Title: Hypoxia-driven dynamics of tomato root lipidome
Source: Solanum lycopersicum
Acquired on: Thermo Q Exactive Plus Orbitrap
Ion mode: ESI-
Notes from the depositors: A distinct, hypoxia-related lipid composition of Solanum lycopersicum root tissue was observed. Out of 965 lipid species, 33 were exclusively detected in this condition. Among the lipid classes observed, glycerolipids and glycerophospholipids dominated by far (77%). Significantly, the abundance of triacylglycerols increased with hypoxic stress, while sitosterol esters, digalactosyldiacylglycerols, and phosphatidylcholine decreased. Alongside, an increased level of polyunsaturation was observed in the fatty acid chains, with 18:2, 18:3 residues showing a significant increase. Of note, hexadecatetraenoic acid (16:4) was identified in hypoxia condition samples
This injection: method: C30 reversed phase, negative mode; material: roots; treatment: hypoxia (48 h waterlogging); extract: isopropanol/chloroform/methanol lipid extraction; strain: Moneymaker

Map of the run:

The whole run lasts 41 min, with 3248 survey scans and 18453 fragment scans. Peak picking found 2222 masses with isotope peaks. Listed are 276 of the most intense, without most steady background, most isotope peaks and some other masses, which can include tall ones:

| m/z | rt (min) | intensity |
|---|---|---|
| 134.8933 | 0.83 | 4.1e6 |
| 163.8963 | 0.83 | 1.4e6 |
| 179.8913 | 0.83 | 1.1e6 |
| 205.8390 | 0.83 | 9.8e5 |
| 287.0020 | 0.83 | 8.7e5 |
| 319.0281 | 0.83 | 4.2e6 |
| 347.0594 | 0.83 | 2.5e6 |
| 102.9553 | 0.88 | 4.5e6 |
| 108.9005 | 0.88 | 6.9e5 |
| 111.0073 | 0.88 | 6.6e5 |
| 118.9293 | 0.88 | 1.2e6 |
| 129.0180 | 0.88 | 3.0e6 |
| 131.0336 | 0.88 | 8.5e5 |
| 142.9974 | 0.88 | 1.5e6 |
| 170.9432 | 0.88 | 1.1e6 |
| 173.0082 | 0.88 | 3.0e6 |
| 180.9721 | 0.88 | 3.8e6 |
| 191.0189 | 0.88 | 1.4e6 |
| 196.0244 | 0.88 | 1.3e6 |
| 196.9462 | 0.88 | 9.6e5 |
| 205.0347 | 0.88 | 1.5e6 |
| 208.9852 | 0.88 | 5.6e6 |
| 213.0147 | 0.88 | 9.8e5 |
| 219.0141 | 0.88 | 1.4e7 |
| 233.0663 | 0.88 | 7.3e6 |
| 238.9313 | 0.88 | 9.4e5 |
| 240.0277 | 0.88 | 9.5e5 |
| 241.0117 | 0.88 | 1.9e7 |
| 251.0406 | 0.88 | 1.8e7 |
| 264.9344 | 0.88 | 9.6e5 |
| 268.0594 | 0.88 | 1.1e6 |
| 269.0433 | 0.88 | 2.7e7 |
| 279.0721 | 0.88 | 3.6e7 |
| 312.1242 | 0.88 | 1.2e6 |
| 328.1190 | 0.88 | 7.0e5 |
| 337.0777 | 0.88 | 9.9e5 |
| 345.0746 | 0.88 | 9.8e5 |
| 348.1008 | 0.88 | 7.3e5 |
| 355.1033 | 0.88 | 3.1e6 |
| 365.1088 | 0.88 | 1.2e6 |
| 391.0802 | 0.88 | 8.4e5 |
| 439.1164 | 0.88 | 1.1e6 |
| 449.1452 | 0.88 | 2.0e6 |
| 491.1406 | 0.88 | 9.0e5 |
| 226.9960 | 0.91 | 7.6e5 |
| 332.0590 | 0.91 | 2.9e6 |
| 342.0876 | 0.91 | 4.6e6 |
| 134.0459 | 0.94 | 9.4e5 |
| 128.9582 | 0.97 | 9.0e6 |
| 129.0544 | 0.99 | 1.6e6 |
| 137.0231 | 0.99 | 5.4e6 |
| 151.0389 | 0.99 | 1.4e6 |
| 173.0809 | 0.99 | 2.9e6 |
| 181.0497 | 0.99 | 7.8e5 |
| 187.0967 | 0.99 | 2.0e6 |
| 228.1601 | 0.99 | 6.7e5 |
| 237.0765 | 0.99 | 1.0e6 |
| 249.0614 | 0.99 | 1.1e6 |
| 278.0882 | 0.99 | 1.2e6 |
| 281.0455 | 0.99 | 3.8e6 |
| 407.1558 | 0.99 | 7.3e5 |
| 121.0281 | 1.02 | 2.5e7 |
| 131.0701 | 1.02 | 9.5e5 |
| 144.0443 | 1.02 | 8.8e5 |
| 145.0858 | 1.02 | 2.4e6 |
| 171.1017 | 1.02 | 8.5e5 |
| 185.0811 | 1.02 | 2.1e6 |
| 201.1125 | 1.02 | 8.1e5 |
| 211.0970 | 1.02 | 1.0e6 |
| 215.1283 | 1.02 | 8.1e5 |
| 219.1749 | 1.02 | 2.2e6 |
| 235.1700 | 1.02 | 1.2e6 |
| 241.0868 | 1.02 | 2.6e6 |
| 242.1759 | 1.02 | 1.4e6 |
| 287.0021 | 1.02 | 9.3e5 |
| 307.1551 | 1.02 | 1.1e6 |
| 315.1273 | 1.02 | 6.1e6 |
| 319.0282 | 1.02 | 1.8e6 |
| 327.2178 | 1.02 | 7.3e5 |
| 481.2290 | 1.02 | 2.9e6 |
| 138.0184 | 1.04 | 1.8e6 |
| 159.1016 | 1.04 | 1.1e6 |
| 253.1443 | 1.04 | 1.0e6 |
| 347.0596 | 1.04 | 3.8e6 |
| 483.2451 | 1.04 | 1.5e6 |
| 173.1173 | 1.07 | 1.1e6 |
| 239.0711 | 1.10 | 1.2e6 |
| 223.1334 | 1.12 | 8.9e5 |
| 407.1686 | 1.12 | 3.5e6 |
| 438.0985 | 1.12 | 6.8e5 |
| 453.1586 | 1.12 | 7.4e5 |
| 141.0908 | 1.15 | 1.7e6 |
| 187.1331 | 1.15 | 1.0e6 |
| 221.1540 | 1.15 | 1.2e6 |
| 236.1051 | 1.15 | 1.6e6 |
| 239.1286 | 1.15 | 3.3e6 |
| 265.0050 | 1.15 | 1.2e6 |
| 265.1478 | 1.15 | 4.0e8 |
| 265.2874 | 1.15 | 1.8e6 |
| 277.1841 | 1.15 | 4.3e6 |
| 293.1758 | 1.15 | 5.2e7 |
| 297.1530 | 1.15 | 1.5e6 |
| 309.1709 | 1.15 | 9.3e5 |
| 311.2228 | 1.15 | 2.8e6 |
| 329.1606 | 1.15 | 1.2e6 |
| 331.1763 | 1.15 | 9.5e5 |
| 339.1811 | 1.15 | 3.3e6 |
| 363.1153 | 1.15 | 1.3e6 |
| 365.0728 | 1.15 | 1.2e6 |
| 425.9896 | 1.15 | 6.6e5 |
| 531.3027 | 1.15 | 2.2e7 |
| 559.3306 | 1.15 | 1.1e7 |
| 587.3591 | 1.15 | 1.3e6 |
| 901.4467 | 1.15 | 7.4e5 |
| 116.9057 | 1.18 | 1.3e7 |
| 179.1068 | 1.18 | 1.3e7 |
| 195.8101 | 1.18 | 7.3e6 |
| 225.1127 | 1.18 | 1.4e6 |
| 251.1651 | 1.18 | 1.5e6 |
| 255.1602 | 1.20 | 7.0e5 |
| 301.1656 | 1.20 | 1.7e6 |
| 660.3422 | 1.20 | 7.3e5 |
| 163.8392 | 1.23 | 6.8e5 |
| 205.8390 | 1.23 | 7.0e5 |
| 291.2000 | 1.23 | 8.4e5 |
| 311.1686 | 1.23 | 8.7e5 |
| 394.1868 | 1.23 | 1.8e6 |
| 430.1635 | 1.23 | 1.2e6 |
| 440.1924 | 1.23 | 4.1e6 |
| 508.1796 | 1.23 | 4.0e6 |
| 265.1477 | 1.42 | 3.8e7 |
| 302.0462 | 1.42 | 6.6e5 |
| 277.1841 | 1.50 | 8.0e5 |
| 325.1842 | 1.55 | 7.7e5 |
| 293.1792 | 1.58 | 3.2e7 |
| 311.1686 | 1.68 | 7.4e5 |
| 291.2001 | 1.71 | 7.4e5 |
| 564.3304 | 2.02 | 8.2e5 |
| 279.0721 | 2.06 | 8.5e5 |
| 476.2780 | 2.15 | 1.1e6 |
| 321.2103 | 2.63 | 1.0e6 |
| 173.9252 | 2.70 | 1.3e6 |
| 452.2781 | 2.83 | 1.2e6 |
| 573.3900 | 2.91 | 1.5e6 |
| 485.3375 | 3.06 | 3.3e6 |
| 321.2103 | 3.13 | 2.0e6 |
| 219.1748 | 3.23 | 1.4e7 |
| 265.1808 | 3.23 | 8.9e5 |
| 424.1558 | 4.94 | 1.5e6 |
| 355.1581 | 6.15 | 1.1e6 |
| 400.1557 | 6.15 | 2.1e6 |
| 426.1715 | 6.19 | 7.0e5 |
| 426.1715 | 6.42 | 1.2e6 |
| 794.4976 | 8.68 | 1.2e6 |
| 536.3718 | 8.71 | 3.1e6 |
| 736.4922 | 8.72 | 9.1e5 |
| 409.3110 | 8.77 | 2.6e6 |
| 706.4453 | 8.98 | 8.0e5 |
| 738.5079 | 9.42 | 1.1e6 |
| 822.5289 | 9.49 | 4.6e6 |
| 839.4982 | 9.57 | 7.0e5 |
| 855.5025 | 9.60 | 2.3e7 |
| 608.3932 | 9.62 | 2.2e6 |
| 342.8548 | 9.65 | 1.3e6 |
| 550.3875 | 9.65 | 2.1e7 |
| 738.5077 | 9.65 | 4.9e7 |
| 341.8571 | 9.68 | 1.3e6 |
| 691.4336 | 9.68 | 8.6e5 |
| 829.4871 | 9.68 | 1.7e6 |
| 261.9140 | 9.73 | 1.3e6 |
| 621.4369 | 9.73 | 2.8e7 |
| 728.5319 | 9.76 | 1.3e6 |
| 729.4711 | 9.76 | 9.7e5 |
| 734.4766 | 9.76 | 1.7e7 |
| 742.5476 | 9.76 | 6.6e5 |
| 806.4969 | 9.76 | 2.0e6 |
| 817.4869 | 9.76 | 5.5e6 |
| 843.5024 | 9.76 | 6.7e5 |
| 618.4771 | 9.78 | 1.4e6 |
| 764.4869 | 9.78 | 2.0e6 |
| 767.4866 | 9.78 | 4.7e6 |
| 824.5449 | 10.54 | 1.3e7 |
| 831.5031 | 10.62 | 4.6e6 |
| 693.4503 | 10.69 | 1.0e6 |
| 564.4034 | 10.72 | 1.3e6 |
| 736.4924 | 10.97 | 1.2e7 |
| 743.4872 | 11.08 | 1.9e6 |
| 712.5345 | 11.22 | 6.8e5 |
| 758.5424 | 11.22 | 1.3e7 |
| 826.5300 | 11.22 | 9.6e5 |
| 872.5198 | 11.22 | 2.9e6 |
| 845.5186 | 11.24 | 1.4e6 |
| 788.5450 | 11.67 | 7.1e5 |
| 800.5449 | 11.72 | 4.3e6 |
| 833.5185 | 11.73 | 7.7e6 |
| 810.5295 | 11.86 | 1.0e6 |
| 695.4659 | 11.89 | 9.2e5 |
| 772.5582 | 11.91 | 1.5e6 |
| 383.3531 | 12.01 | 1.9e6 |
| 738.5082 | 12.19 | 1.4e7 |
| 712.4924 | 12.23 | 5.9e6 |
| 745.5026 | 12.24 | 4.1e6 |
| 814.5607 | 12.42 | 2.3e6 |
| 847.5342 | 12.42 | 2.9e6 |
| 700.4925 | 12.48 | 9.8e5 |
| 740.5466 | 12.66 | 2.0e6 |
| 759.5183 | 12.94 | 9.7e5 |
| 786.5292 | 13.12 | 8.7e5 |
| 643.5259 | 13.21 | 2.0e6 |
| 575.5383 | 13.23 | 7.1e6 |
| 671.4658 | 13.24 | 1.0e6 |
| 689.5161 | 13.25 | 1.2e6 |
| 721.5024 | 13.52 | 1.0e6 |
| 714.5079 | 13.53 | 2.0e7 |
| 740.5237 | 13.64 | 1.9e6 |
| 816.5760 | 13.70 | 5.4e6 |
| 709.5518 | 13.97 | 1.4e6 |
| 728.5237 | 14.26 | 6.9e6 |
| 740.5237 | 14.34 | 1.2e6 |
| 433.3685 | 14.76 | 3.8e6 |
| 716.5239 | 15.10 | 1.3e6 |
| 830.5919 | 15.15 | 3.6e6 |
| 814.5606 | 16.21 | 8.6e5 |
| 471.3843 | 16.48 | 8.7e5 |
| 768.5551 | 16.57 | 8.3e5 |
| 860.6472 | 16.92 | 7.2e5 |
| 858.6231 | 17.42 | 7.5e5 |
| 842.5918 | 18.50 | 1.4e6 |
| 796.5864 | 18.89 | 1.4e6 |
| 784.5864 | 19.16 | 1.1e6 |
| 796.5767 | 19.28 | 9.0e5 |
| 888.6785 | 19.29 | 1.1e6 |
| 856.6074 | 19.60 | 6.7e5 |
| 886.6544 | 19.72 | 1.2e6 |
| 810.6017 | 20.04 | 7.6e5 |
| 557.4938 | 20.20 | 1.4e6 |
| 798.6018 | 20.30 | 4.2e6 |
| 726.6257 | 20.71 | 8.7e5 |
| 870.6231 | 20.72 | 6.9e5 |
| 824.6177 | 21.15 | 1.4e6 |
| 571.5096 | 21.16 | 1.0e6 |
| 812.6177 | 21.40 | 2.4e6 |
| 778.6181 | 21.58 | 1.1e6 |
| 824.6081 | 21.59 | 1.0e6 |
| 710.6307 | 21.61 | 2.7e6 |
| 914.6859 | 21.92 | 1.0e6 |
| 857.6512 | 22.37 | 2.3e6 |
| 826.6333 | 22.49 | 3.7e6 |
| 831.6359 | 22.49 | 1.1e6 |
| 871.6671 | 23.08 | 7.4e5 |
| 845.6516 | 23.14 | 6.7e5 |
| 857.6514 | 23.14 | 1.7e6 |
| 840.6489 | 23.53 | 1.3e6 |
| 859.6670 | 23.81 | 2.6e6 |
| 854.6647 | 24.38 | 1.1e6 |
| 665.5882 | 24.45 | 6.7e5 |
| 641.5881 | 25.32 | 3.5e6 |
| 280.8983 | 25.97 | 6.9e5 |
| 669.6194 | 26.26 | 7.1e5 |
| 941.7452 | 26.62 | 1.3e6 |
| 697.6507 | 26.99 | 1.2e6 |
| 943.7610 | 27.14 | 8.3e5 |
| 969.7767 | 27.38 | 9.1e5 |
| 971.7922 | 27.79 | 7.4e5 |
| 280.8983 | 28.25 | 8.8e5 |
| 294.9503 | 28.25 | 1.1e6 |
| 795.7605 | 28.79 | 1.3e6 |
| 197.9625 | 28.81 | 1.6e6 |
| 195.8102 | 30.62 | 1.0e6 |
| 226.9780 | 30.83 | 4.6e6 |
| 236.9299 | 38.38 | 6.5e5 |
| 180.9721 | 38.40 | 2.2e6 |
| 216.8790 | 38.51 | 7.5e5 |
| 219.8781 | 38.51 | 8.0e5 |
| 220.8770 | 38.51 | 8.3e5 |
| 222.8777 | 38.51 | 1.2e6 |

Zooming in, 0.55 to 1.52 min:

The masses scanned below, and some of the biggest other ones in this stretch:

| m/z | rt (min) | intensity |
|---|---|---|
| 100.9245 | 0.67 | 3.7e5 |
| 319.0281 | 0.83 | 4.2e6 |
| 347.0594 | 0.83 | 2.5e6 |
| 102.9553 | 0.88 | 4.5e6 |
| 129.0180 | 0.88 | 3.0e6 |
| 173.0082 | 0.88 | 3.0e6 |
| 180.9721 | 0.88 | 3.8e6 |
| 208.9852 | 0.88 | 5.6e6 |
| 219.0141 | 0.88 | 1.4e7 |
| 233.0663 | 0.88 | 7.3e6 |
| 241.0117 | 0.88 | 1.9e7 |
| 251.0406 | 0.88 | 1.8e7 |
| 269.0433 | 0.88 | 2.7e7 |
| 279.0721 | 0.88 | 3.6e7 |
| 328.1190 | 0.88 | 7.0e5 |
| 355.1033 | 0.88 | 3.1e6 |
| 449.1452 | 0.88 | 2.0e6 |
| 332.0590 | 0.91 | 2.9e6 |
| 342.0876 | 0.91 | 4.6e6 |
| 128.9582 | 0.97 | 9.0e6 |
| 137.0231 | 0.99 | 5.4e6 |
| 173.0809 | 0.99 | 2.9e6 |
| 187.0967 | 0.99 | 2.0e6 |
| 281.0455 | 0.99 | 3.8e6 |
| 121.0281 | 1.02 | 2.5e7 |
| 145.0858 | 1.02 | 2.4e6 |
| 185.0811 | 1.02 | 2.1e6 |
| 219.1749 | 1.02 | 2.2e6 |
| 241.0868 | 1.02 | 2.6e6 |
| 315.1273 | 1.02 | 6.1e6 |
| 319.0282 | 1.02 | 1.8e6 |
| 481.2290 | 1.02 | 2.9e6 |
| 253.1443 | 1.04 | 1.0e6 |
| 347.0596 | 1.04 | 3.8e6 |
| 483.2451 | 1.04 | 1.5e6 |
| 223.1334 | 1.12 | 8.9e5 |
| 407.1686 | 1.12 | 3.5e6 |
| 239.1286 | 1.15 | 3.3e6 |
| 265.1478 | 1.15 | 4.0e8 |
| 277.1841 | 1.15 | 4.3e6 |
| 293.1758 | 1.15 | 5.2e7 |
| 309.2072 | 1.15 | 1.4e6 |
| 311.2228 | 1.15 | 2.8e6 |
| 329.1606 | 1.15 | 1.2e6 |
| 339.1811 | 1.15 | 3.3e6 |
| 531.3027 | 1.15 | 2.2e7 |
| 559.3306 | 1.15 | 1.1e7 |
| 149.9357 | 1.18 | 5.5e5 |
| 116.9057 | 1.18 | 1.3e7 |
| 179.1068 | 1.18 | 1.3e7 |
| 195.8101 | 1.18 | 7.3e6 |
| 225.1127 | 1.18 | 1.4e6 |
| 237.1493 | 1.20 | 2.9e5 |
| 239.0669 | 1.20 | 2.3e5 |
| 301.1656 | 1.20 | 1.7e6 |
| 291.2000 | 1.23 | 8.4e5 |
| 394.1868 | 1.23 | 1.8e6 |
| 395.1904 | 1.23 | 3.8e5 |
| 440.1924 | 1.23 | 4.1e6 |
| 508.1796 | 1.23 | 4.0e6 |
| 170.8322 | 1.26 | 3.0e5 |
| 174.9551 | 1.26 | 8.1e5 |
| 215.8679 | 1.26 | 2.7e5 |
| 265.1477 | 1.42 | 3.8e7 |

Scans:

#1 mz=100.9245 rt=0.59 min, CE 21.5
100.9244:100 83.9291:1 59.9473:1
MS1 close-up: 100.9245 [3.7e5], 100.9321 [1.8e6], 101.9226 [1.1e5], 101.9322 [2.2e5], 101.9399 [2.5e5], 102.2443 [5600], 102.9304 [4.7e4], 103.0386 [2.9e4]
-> Likely inorganic or metal-containing ion. A better scan would help confirm this. The spectrum may be mixed.

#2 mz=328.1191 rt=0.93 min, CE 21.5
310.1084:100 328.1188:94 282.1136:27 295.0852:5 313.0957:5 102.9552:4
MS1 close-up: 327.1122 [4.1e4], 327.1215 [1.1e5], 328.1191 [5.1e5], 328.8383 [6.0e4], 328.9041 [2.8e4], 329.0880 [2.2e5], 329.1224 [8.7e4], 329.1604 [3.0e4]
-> Composition C18H18NO5-; not identified further.
Fragment ions: 282.1136: C17H16NO3- (CH2O2 lost) | 310.1084: C18H16NO4- (H2O lost) | 328.1188: precursor

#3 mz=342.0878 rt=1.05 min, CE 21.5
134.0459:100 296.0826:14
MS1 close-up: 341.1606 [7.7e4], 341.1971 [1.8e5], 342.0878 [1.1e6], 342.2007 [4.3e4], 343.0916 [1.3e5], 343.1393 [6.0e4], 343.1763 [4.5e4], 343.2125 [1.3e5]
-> Composition C12H16N5O5S-; not identified further.
Fragment ions: 134.0459: C4H8NO4- | 296.0826: C11H14N5O3S- (CH2O2 lost)

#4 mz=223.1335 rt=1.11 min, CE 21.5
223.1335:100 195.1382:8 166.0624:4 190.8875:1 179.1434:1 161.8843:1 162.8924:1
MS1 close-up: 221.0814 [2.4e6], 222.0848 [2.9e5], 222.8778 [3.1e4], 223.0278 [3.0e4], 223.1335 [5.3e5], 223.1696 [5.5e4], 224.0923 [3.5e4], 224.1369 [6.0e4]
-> Composition C13H19O3-; not identified further. Possibly formed in the source.
Fragment ions: 166.0624: C9H10O3-• | 179.1434: C12H19O- (CO2 lost) | 195.1382: C12H19O2- (CO lost) | 223.1335: precursor

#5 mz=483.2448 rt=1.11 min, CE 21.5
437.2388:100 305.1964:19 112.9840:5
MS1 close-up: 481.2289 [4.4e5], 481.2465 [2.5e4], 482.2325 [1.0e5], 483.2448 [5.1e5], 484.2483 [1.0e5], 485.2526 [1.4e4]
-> Composition C21H39O12-; not identified further.
Fragment ions: 305.1964: C15H29O6- | 437.2388: C20H37O10- (CH2O2 lost)

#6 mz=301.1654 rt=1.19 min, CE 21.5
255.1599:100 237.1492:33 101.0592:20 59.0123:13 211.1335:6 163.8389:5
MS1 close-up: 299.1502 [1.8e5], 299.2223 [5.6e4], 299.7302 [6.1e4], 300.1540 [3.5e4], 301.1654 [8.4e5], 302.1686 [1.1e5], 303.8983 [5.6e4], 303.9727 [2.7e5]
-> Composition C15H25O6-; not identified further.
Fragment ions: 211.1335: C12H19O3- (C3H6O3 lost) | 237.1492: C14H21O3- (CH2O2 + H2O lost) | 255.1599: C14H23O4- (CH2O2 lost)

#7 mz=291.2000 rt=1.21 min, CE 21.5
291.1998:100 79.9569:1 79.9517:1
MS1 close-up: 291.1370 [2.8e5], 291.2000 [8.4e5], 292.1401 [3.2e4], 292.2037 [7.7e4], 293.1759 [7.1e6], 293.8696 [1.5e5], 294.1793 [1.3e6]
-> Ion C15H31O3S-, likely [M-H]- of C15H32O3S; structure open. Likely class: Organic sulfonic acids and derivatives.
Possible structures for C15H32O3S [M-H]- (probability): pentadecane-1-sulfonic acid, CCCCCCCCCCCCCCCS(=O)(=O)O (26%) | pentadecane-4-sulfonic acid, CCCCCCCCCCCC(CCC)S(=O)(=O)O (3%) | not listed (71%)

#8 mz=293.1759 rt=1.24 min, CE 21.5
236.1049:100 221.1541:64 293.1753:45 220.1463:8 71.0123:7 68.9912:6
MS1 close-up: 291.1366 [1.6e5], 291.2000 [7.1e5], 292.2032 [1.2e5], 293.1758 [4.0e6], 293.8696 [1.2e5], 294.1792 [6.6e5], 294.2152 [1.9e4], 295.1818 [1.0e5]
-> Composition C17H25O4-; not identified further.
Fragment ions: 221.1541: C14H21O2- (C3H4O2 lost) | 236.1049: C13H16O4-• | 293.1753: precursor

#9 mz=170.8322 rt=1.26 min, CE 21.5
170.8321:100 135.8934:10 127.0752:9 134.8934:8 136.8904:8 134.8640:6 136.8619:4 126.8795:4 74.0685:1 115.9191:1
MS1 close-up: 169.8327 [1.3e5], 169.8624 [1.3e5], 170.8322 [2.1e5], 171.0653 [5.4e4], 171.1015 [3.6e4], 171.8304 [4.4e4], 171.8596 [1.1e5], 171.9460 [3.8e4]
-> Likely inorganic or metal-containing ion.

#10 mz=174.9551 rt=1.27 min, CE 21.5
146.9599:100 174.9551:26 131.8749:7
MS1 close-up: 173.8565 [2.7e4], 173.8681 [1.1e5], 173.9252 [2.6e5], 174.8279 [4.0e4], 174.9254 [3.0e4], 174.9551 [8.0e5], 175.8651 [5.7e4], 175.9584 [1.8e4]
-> Likely inorganic or metal-containing ion.

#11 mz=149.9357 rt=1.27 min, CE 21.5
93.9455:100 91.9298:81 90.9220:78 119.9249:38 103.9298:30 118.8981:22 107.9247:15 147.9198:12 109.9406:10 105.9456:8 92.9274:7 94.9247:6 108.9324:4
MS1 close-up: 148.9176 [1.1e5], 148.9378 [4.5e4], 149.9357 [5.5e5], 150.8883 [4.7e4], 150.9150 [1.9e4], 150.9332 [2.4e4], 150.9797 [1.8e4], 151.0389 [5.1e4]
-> Likely inorganic or metal-containing ion.

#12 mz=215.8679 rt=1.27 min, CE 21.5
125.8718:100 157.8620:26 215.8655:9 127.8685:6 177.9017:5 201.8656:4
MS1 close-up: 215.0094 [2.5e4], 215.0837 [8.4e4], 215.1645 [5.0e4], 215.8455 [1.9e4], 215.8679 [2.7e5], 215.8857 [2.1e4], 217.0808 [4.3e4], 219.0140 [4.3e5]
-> Likely inorganic or metal-containing ion.

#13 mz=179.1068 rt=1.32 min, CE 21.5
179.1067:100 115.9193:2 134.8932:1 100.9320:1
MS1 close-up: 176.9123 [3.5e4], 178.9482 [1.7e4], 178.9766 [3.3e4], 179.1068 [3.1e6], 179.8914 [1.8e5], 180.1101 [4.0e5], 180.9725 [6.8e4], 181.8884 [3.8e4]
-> Likely inorganic or metal-containing ion.

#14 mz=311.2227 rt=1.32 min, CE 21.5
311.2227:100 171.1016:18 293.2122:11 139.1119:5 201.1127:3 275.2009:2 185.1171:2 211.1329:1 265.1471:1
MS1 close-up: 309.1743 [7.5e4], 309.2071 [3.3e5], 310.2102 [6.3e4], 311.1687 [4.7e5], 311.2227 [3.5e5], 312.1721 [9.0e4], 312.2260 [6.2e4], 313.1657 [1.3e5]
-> Composition C18H31O4-; not identified further.
Fragment ions: 139.1119: C9H15O- | 171.1016: C9H15O3- | 201.1127: C10H17O4- | 211.1329: C12H19O3- | 275.2009: C18H27O2- (2 H2O lost) | 293.2122: C18H29O3- (H2O lost) | 311.2227: precursor

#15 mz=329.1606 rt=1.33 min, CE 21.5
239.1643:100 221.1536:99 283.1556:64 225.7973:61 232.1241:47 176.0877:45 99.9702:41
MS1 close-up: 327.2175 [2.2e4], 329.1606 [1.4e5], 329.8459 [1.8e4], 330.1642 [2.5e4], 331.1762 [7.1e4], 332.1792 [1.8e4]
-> Composition C16H25O7-; not identified further.
Fragment ions: 221.1536: C14H21O2- | 239.1643: C14H23O3- (C2H2O4 lost) | 283.1556: C15H23O5- (CH2O2 lost)

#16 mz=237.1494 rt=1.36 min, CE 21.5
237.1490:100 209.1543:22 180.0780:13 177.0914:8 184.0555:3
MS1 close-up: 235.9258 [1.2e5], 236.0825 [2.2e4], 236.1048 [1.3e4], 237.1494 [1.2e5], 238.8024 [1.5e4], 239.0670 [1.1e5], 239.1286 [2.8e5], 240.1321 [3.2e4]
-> Elutes with scan 6, whose fragments include this mass, so it may be a piece formed before the scan. From this scan alone: Composition C14H21O3-; not identified further.
Fragment ions: 177.0914: C11H13O2- (C3H8O lost) | 180.0780: C10H12O3-• | 209.1543: C13H21O2- (CO lost) | 237.1490: precursor

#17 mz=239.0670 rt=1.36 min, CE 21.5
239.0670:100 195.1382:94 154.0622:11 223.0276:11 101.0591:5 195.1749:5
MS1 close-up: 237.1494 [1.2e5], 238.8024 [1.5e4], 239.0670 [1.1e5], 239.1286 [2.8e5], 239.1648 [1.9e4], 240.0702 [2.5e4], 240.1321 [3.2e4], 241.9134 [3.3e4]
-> Composition C10H11N2O5-; not identified further. A better scan would help confirm this. The spectrum may be mixed.

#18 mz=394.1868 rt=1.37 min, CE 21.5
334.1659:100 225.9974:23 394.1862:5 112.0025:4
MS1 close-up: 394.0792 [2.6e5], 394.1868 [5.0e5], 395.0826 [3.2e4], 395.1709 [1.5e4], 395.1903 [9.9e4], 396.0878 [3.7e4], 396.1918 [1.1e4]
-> Best ion formula, uncertain: C20H28NO7-.
Fragment ions: 334.1659: C18H24NO5- (C2H4O2 lost) | 394.1862: precursor

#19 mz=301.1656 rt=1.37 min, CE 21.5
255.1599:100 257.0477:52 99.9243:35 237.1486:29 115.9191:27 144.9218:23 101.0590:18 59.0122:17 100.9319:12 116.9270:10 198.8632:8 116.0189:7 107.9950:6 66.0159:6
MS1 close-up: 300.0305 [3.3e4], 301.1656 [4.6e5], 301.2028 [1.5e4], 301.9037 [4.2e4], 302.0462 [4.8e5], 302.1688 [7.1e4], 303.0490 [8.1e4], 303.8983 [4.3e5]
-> Composition C15H25O6-; not identified further. Much of the strong signal is not assigned to this ion.

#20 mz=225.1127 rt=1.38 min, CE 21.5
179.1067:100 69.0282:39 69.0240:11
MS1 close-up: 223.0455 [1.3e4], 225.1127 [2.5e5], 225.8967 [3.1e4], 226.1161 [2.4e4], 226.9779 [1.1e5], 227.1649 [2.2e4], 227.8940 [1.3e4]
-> Best ion formula, uncertain: C12H17O4-. A better scan would help confirm this.
Fragment ions: 179.1067: C11H15O2- (CH2O2 lost)

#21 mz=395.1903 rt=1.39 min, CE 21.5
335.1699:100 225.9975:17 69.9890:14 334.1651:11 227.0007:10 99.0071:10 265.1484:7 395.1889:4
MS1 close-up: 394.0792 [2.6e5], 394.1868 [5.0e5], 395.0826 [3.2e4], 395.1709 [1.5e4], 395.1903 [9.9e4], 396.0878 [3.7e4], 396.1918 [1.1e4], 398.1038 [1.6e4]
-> Best ion formula, uncertain: C20H28NO7-. The selected precursor is its M+1 isotope peak.

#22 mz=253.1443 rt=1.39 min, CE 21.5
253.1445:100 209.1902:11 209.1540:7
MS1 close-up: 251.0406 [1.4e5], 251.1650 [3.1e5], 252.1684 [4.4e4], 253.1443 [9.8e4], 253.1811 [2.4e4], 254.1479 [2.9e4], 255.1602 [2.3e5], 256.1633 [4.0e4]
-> Best ion formula, uncertain: C14H21O4-.

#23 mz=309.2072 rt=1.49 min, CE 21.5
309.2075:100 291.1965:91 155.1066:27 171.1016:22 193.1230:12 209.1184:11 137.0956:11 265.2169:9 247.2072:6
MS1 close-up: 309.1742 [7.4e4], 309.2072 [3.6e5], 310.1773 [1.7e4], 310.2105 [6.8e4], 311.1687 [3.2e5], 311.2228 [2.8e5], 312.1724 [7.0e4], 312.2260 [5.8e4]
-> Ion C18H29O4-, likely [M-H]- of C18H30O4; structure open.
Fragment ions: 155.1066: C9H15O2- | 171.1016: C9H15O3- | 193.1230: C12H17O2- | 209.1184: C12H17O3- | 247.2072: C17H27O- (CH2O3 lost) | 265.2169: C17H29O2- (CO2 lost) | 291.1965: C18H27O3- (H2O lost) | 309.2075: precursor

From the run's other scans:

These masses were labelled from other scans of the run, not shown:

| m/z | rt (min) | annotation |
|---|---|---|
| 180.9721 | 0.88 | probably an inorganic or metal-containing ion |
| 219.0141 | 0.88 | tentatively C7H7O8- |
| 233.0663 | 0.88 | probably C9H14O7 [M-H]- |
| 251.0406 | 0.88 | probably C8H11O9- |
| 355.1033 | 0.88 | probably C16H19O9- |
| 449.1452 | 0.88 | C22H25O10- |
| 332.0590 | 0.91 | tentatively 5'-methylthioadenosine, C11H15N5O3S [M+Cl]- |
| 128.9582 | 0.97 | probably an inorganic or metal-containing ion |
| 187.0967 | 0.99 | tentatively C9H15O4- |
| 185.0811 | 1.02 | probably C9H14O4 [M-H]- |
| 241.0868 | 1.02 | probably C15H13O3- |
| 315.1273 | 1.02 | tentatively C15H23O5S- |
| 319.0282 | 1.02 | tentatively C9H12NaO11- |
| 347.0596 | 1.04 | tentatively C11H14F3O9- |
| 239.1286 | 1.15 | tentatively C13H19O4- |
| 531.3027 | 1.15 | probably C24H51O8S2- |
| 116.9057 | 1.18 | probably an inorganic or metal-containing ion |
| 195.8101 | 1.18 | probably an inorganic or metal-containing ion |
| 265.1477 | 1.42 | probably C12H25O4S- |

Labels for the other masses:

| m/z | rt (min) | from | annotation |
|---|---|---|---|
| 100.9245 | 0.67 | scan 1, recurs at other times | probably an inorganic or metal-containing ion (perhaps background, or a peak's tail) |
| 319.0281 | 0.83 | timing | probably [M+HCOO+HCOONa]- of the molecule that gives 251.0406 (C7H10O7) |
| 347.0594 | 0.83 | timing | probably [M+CF3COO]- of the molecule that gives 233.0663 (C9H14O7) |
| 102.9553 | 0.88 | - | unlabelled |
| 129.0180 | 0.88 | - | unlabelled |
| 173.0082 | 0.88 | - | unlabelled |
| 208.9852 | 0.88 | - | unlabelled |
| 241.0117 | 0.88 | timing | probably [M+Cl]- of the molecule that gives 251.0406 (C7H10O7) |
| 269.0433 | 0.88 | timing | probably [M+Cl]- of the molecule that gives 233.0663 (C9H14O7) |
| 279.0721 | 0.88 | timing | probably [M+HCOO]- of the molecule that gives 233.0663 (C9H14O7) |
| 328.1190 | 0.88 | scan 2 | C18H18NO5- |
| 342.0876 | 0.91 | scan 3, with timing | probably [M+HCOO]- of the molecule that gives 332.0590 (tentatively 5'-methylthioadenosine) |
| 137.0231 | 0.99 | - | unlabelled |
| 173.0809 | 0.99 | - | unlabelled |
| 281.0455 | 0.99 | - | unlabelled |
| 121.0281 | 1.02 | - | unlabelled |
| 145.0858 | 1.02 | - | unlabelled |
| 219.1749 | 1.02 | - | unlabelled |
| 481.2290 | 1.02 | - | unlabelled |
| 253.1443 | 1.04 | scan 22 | tentatively C14H21O4- |
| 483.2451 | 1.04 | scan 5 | C21H39O12- |
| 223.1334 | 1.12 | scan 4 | probably C13H19O3- |
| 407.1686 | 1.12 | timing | probably [M+CF3COO]- of the molecule that gives 293.1758 (C17H26O4) |
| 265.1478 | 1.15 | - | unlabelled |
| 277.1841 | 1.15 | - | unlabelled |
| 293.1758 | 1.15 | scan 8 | C17H25O4-, which with 339.1811 and 407.1686 fits [M-H]- of C17H26O4 |
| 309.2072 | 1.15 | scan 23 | probably C18H30O4 [M-H]- |
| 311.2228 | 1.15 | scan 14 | C18H31O4- |
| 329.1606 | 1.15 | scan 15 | C16H25O7- |
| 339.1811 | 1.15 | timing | probably [M+HCOO]- of the molecule that gives 293.1758 (C17H26O4) |
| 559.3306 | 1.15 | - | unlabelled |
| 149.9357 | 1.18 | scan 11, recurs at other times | probably an inorganic or metal-containing ion (perhaps background, or a peak's tail) |
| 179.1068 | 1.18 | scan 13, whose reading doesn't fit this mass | unlabelled |
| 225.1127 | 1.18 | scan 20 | tentatively C12H17O4- |
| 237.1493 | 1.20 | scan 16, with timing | C14H21O3-, probably an in-source fragment of the molecule that gives 301.1656 (C15H25O6-) |
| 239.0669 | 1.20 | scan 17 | probably C10H11N2O5- (the spectrum may be mixed) |
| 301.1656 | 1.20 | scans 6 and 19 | C15H25O6- |
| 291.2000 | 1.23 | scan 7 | probably C15H32O3S [M-H]- |
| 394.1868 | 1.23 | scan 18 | tentatively C20H28NO7-, which with 440.1924 and 508.1796 fits [M-H]- of C20H29NO7 |
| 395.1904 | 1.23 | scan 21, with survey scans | probably an isotope peak of 394.1868 |
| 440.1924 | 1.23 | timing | probably [M+HCOO]- of the molecule that gives 394.1868 (tentatively C20H29NO7) |
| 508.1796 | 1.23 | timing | probably [M+CF3COO]- of the molecule that gives 394.1868 (tentatively C20H29NO7) |
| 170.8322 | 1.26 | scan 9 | probably an inorganic or metal-containing ion |
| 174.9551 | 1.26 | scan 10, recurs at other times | probably an inorganic or metal-containing ion (perhaps background, or a peak's tail) |
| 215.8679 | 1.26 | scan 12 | probably an inorganic or metal-containing ion |

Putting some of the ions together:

- At 0.88 min, 4 masses probably come from one molecule, C9H14O7: 233.0663 [M-H]-, 279.0721 [M+HCOO]-, 269.0433 [M+Cl]- and 347.0594 [M+CF3COO]-.
- At 0.88 min, 3 masses probably come from one molecule, C7H10O7: 251.0406 [M+HCOO]-, 241.0117 [M+Cl]- and 319.0281 [M+HCOO+HCOONa]-.
- At 0.91 min, 2 masses probably come from one molecule, tentatively 5'-methylthioadenosine (C11H15N5O3S): 332.0590 [M+Cl]- and 342.0876 [M+HCOO]-.
- At 1.15 min, 3 masses probably come from one molecule, C17H26O4: 293.1758 [M-H]-, 339.1811 [M+HCOO]- and 407.1686 [M+CF3COO]-.
- At 1.23 min, 3 masses probably come from one molecule, C20H29NO7: 394.1868 [M-H]-, 440.1924 [M+HCOO]- and 508.1796 [M+CF3COO]-.